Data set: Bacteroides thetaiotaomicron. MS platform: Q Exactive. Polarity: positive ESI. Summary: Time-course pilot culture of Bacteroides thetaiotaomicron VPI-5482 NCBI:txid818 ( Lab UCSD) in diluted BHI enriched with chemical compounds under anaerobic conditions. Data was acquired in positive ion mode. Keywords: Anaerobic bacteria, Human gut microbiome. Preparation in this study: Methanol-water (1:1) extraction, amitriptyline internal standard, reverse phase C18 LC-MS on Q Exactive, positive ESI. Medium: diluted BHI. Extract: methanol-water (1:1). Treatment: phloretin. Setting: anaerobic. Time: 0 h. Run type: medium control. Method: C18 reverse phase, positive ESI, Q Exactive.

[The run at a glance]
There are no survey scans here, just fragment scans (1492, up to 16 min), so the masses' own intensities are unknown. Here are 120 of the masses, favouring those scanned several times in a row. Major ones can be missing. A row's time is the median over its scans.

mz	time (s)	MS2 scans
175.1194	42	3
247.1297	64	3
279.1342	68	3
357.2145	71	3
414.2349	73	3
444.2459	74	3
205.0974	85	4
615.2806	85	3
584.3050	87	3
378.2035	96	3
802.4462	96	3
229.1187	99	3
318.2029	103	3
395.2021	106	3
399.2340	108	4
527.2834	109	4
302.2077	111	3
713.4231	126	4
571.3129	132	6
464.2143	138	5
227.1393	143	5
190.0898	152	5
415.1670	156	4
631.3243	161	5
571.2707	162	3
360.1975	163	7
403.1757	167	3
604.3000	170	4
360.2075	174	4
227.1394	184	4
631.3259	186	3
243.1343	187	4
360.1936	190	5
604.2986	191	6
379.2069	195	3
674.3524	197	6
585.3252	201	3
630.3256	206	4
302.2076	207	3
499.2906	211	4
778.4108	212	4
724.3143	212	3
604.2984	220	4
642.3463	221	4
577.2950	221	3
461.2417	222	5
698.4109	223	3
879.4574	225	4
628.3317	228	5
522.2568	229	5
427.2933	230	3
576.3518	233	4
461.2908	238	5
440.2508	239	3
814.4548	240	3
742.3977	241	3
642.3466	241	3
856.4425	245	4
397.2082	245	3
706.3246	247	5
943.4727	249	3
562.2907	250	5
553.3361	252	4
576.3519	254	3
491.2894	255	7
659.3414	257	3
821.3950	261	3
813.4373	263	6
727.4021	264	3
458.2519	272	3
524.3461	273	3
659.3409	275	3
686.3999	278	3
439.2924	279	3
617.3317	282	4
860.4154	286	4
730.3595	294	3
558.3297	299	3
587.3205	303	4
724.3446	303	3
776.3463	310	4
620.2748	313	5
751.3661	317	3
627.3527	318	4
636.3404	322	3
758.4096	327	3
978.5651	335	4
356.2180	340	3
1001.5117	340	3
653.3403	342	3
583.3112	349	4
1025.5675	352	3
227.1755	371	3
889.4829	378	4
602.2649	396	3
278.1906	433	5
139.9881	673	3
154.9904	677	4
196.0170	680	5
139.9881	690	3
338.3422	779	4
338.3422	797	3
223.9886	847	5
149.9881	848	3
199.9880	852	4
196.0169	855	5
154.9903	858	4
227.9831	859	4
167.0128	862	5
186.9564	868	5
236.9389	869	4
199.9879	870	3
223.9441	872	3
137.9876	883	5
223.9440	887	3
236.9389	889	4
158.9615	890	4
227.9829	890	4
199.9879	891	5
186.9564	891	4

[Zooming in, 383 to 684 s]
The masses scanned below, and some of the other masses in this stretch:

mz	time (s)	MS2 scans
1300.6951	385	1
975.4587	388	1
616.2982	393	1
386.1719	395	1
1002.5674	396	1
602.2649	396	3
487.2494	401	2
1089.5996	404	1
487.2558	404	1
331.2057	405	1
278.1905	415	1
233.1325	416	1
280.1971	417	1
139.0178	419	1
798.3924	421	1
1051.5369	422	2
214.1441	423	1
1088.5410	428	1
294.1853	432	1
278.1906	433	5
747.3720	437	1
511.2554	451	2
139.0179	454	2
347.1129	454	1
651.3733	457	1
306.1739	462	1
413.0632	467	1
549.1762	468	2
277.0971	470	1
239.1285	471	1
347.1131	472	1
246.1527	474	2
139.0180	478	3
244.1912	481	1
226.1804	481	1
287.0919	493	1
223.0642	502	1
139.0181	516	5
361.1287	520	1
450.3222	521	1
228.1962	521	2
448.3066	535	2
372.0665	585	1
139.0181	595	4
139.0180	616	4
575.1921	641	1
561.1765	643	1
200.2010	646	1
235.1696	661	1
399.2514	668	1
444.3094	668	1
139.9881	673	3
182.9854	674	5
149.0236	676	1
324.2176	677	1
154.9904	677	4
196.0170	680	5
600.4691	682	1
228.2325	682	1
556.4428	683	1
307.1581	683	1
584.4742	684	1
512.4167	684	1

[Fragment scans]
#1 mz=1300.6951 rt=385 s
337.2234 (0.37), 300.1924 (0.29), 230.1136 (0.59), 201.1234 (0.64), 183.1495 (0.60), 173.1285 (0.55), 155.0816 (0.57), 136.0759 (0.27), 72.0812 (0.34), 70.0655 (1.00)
Tentative composition C64H94N13O16+.
Peaks:
- 230.1136 C9H16N3O4+
- 201.1234 C9H17N2O3+
- 183.1495 C10H19N2O+
- 173.1285 C8H17N2O2+
- 155.0816 C7H11N2O2+
- 136.0759 C8H10NO+
- 72.0812 C4H10N+
- 70.0655 C4H8N+

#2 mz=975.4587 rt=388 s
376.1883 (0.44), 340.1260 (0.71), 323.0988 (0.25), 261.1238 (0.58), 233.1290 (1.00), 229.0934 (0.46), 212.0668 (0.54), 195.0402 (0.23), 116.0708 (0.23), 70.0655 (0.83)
Tentative composition C47H63N10O13+. Likely class: Polypeptides.
Peaks:
- 323.0988 C13H15N4O6+
- 261.1238 C14H17N2O3+
- 233.1290 C13H17N2O2+
- 229.0934 C8H13N4O4+
- 212.0668 C8H10N3O4+
- 195.0402 C8H7N2O4+
- 116.0708 C5H10NO2+
- 70.0655 C4H8N+

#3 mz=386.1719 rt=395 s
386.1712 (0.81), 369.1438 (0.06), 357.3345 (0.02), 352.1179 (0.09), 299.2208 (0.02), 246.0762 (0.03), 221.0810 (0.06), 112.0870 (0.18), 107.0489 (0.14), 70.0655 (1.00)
Tentative formulas, best first: C20H24N3O5+ 0.88. Top candidate: [M+H]+ of C20H23N3O5. If C20H24N3O5+: assigned product ions: 369.1438 C20H21N2O5+, 221.0810 C12H13O4+, 112.0870 C5H10N3+, 107.0489 C7H7O+, 70.0655 C4H8N+.

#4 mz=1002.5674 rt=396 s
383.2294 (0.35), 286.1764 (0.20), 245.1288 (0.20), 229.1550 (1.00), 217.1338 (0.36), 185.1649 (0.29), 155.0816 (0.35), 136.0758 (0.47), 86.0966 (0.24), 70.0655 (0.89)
Tentative composition C52H76N9O11+.
Peaks:
- 286.1764 C13H24N3O4+
- 245.1288 C14H17N2O2+
- 229.1550 C11H21N2O3+
- 217.1338 C13H17N2O+
- 185.1649 C10H21N2O+
- 155.0816 C7H11N2O2+
- 136.0758 C8H10NO+
- 86.0966 C5H12N+
- 70.0655 C4H8N+

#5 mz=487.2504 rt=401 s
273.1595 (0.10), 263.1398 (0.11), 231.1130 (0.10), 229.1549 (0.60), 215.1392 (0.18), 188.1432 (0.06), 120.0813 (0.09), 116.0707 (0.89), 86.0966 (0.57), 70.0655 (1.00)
Fragments with one fitting formula: 120.0813 C8H10N+, 116.0707 C5H10NO2+, 86.0966 C5H12N+, 70.0655 C4H8N+.

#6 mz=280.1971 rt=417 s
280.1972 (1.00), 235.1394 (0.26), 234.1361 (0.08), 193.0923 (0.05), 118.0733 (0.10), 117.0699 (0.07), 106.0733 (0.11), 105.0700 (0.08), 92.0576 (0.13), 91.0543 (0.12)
Precursor loses C2H7N to 235.1394.

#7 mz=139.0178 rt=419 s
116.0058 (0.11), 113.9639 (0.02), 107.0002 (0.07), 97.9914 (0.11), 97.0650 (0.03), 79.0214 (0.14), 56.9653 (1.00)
Likely calcium adduct ion: CaC4H7N2O+.

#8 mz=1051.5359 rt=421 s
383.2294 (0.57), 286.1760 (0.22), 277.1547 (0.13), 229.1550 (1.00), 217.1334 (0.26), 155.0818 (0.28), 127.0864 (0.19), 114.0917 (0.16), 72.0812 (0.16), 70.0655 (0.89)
Likely formula C52H74N8O15 ([M+H]+, ion C52H75N8O15+). A better scan would help confirm this.
Peaks:
- 286.1760 C13H24N3O4+
- 277.1547 C15H21N2O3+
- 229.1550 C11H21N2O3+
- 217.1334 C13H17N2O+
- 155.0818 C7H11N2O2+
- 127.0864 C6H11N2O+
- 114.0917 C6H12NO+
- 72.0812 C4H10N+
- 70.0655 C4H8N+

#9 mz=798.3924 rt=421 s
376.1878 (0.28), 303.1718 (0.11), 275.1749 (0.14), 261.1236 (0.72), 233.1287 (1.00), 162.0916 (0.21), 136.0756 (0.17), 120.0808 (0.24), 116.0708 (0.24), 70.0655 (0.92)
Tentative composition C40H56N5O12+.
Peaks:
- 376.1878 C19H26N3O5+
- 275.1749 C16H23N2O2+
- 261.1236 C14H17N2O3+
- 233.1287 C13H17N2O2+
- 162.0916 C10H12NO+
- 136.0756 C8H10NO+
- 120.0808 C8H10N+
- 116.0708 C5H10NO2+
- 70.0655 C4H8N+

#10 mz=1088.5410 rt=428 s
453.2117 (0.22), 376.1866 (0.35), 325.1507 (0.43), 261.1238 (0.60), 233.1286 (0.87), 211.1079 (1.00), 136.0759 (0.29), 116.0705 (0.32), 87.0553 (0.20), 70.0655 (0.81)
Tentative composition C53H74N11O14+.
Peaks:
- 376.1866 C19H26N3O5+
- 261.1238 C14H17N2O3+
- 233.1286 C13H17N2O2+
- 211.1079 C10H15N2O3+
- 136.0759 C8H10NO+
- 116.0705 C5H10NO2+
- 87.0553 C3H7N2O+
- 70.0655 C4H8N+

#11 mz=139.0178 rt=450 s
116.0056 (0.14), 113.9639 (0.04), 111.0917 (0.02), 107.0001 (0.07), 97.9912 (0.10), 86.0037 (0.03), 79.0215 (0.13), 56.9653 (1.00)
Likely calcium adduct ion: CaC4H7N2O+.

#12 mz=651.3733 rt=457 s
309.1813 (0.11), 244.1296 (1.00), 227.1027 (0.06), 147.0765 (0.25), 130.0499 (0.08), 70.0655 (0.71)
Tentative composition C31H51N6O9+.
Peaks:
- 244.1296 C10H18N3O4+
- 227.1027 C10H15N2O4+
- 147.0765 C5H11N2O3+
- 130.0499 C5H8NO3+
- 70.0655 C4H8N+

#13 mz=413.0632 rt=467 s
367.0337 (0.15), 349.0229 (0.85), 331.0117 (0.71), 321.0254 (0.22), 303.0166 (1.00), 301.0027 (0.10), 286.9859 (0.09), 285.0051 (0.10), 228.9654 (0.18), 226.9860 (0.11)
Tentative formulas, best first: C14H18N2NaO9S+ 0.08.

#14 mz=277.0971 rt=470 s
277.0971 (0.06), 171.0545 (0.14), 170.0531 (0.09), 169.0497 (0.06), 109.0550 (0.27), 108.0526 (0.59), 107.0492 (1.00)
Fragments with one fitting formula: 107.0492 C7H7O+.

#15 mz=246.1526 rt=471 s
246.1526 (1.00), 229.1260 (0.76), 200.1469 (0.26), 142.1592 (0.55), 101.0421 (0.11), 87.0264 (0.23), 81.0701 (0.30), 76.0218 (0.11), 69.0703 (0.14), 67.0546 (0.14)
[M+H]+ of C12H23NO2S, probably 2-octyl-1,3-thiazolidine-4-carboxylic acid, CCCCCCCCC1NC(C(=O)O)CS1. Likely class: Carboxylic acids and derivatives.
Chance of each structure for C12H23NO2S [M+H]+:
- 2-octyl-1,3-thiazolidine-4-carboxylic acid, CCCCCCCCC1NC(C(=O)O)CS1 70%
- not listed 30%
Peaks:
- 246.1526 precursor
- 229.1260 C12H21O2S+ (loss of NH3)
- 200.1469 C11H22NS+ (loss of CH2O2)
- 142.1592 C9H20N+
- 101.0421 C5H9S+
- 87.0264 C4H7S+
- 81.0701 C6H9+
- 76.0218 C2H6NS+
- 69.0703 C5H9+
- 67.0546 C5H7+

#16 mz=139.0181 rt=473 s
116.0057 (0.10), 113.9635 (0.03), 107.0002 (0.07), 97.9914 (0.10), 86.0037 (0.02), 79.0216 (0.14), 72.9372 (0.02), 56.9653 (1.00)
Likely calcium adduct ion: CaC4H7N2O+.

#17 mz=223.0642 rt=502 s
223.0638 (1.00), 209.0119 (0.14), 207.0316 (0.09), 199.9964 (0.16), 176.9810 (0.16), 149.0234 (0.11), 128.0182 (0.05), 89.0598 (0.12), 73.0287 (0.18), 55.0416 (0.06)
Fragments with one fitting formula: 89.0598 C4H9O2+, 73.0287 C3H5O2+.

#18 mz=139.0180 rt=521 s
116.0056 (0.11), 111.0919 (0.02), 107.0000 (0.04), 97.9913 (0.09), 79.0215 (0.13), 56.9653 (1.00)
Likely calcium adduct ion: CaC4H7N2O+.

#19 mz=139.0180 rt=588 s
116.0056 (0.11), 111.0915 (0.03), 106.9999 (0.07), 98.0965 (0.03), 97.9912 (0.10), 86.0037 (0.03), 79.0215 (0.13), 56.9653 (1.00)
Likely calcium adduct ion: CaC4H7N2O+.

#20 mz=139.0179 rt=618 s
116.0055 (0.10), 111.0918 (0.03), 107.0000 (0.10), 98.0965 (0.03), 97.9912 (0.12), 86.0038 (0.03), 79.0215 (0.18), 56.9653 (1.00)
Likely calcium adduct ion: CaC4H7N2O+.

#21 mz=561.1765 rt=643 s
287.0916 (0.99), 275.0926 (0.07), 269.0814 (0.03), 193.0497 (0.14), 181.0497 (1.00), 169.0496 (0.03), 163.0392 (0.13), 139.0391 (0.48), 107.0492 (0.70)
[M+H]+ of C31H28O10; best candidate, uncertain: O=C(CCc1ccc(O)cc1)c1c(O)cc(O)c(Cc2c(O)cc(O)c(C(=O)CCc3ccc(O)cc3)c2O)c1O. Likely class: Diarylheptanoids.
Chance of each structure for C31H28O10 [M+H]+:
- O=C(CCc1ccc(O)cc1)c1c(O)cc(O)c(Cc2c(O)cc(O)c(C(=O)CCc3ccc(O)cc3)c2O)c1O 68%
- not listed 32%
Peaks:
- 287.0916 C16H15O5+
- 275.0926 C15H15O5+
- 193.0497 C10H9O4+
- 181.0497 C9H9O4+
- 163.0392 C9H7O3+
- 139.0391 C7H7O3+
- 107.0492 C7H7O+

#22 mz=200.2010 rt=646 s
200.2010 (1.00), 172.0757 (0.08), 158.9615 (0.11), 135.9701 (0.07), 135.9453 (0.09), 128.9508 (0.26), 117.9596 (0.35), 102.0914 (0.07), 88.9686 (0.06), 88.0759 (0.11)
Ion formula C12H26NO+; adduct and structure open.

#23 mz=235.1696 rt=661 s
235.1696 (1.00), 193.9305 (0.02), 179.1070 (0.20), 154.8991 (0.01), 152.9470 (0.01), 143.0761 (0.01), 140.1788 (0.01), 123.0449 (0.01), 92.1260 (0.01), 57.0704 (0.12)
[M+H]+ of C15H22O2, probably 3,5-Ditert-butyl-4-hydroxybenzaldehyde, CC(C)(C)c1cc(C=O)cc(C(C)(C)C)c1O.
Chance of each structure for C15H22O2 [M+H]+:
- 3,5-Ditert-butyl-4-hydroxybenzaldehyde, CC(C)(C)c1cc(C=O)cc(C(C)(C)C)c1O 88%
- 3,5-Di-tert-butylsalicylaldehyde, CC(C)(C)c1cc(C=O)c(O)c(C(C)(C)C)c1 6%
- not listed 6%
Peaks:
- 235.1696 precursor
- 179.1070 C11H15O2+ (loss of C4H8)
- 123.0449 C7H7O2+
- 57.0704 C4H9+

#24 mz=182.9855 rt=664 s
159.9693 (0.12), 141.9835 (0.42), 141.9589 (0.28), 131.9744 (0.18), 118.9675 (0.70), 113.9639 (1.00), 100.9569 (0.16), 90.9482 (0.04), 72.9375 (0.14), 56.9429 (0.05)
Likely iron adduct ion: FeC5H7N2O2+.

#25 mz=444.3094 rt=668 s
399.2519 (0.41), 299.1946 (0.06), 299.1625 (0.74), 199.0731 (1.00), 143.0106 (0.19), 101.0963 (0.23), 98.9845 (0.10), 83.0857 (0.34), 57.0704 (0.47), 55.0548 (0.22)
Likely formula C20H43O7P ([M+NH4]+, ion C20H47NO7P+). Likely class: Organic phosphoric acids and derivatives.
Peaks:
- 399.2519 C18H40O7P+ (loss of C2H7N)
- 299.1625 C12H28O6P+
- 199.0731 C6H16O5P+
- 143.0106 C2H8O5P+
- 101.0963 C6H13O+
- 98.9845 H4O4P+
- 83.0857 C6H11+
- 57.0704 C4H9+
- 55.0548 C4H7+

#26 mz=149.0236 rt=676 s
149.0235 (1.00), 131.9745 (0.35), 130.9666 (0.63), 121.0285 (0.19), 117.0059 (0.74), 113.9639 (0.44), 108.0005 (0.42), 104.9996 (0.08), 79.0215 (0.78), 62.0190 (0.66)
Ion formula C8H5O3+; adduct and structure open. Possibly formed in the source. Some main peaks are unassigned, so the spectrum may be mixed.

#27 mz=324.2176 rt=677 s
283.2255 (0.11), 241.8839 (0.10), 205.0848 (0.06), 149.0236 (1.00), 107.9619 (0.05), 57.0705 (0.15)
Likely formula C18H26O4 ([M+NH4]+, ion C18H30NO4+). Likely class: Benzene and substituted derivatives.
Chance of each structure for C18H26O4 [M+NH4]+:
- CC(C)CCCOC(=O)c1ccccc1C(=O)OCC(C)C 9%
- 1-O-hexyl 2-O-(2-methylpropyl) benzene-1,2-dicarboxylate, CCCCCCOC(=O)c1ccccc1C(=O)OCC(C)C 5%
- not listed 86%
Peaks:
- 149.0236 C8H5O3+
- 57.0705 C4H9+

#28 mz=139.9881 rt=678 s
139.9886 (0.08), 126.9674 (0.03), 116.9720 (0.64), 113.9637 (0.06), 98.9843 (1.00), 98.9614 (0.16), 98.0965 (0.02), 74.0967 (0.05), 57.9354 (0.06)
Likely inorganic or metal-containing ion.

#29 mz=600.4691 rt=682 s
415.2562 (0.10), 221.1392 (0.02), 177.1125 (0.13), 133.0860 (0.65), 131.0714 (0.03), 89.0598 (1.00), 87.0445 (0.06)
[M+NH4]+ of C30H62O10; probably Polidocanol, CCCCCCCCCCCCOCCOCCOCCOCCOCCOCCOCCOCCOCCO or a near isomer. Likely class: Organooxygen compounds.
Peaks:
- 177.1125 C8H17O4+
- 133.0860 C6H13O3+
- 89.0598 C4H9O2+
- 87.0445 C4H7O2+

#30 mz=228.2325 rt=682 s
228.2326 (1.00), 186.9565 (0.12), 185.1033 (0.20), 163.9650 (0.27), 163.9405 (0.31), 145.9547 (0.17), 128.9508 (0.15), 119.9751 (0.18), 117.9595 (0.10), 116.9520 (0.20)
Ion formula C14H30NO+; adduct and structure open. Some main peaks are unassigned, so the spectrum may be mixed.

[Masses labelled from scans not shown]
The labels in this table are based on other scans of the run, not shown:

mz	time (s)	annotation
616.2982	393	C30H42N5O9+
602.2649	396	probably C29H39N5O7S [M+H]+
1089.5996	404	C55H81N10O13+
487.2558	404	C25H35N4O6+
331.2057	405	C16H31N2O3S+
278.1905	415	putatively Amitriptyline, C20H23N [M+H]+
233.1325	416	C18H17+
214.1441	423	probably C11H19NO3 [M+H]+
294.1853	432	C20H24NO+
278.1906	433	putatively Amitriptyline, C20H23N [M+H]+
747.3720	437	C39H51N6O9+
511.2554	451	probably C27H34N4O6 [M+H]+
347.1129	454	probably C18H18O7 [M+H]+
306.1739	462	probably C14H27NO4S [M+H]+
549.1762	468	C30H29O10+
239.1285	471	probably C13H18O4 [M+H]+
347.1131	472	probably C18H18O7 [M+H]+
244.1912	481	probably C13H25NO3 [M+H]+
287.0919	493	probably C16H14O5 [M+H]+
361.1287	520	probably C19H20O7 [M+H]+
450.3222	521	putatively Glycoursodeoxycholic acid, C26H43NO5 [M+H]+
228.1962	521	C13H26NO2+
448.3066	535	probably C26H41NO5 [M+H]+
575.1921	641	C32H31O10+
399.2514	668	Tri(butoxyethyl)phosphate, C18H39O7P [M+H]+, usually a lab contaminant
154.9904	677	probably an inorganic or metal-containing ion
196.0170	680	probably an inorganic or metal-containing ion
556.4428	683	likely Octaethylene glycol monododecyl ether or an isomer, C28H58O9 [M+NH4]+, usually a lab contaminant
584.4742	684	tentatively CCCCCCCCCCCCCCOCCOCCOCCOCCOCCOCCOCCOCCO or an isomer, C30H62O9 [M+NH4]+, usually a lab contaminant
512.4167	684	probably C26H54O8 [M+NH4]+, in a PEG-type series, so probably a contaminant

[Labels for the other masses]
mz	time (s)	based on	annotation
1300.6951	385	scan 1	tentatively C64H94N13O16+
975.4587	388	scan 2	tentatively C47H63N10O13+
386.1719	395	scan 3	unknown
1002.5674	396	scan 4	tentatively C52H76N9O11+
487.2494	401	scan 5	unknown
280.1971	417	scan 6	unknown
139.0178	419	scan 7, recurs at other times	probably a calcium adduct ion (perhaps background, or a peak's tail)
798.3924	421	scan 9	tentatively C40H56N5O12+
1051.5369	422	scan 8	probably C52H74N8O15 [M+H]+
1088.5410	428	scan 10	tentatively C53H74N11O14+
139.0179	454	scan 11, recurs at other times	probably a calcium adduct ion (perhaps background, or a peak's tail)
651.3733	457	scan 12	tentatively C31H51N6O9+
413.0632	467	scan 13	unknown
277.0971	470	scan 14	unknown
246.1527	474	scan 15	likely 2-octyl-1,3-thiazolidine-4-carboxylic acid, C12H23NO2S [M+H]+
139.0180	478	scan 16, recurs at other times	probably a calcium adduct ion (perhaps background, or a peak's tail)
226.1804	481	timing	probably [M+H-H2O]+ of the molecule that gives 244.1912 (C13H25NO3)
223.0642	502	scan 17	unknown
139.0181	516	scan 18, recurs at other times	probably a calcium adduct ion (perhaps background, or a peak's tail)
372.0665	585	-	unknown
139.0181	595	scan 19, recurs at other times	probably a calcium adduct ion (perhaps background, or a peak's tail)
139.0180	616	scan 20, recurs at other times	probably a calcium adduct ion (perhaps background, or a peak's tail)
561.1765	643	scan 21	tentatively O=C(CCc1ccc(O)cc1)c1c(O)cc(O)c(Cc2c(O)cc(O)c(C(=O)CCc3ccc(O)cc3)c2O)c1O, C31H28O10 [M+H]+
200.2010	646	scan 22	probably C12H26NO+
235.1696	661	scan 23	likely 3,5-Ditert-butyl-4-hydroxybenzaldehyde, C15H22O2 [M+H]+, usually a lab contaminant
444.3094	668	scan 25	probably C20H43O7P [M+NH4]+
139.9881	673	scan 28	probably an inorganic or metal-containing ion
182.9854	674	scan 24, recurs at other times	probably an iron adduct ion (perhaps background, or a peak's tail)
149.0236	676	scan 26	probably C8H5O3+ (the spectrum may be mixed)
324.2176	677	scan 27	probably C18H26O4 [M+NH4]+
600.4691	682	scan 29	likely Polidocanol or an isomer, C30H62O10 [M+NH4]+, usually a lab contaminant
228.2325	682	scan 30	probably C14H30NO+ (the spectrum may be mixed)
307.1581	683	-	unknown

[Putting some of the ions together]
- At 481 s, 2 masses probably come from one molecule, C13H25NO3: 244.1912 [M+H]+ and 226.1804 [M+H-H2O]+.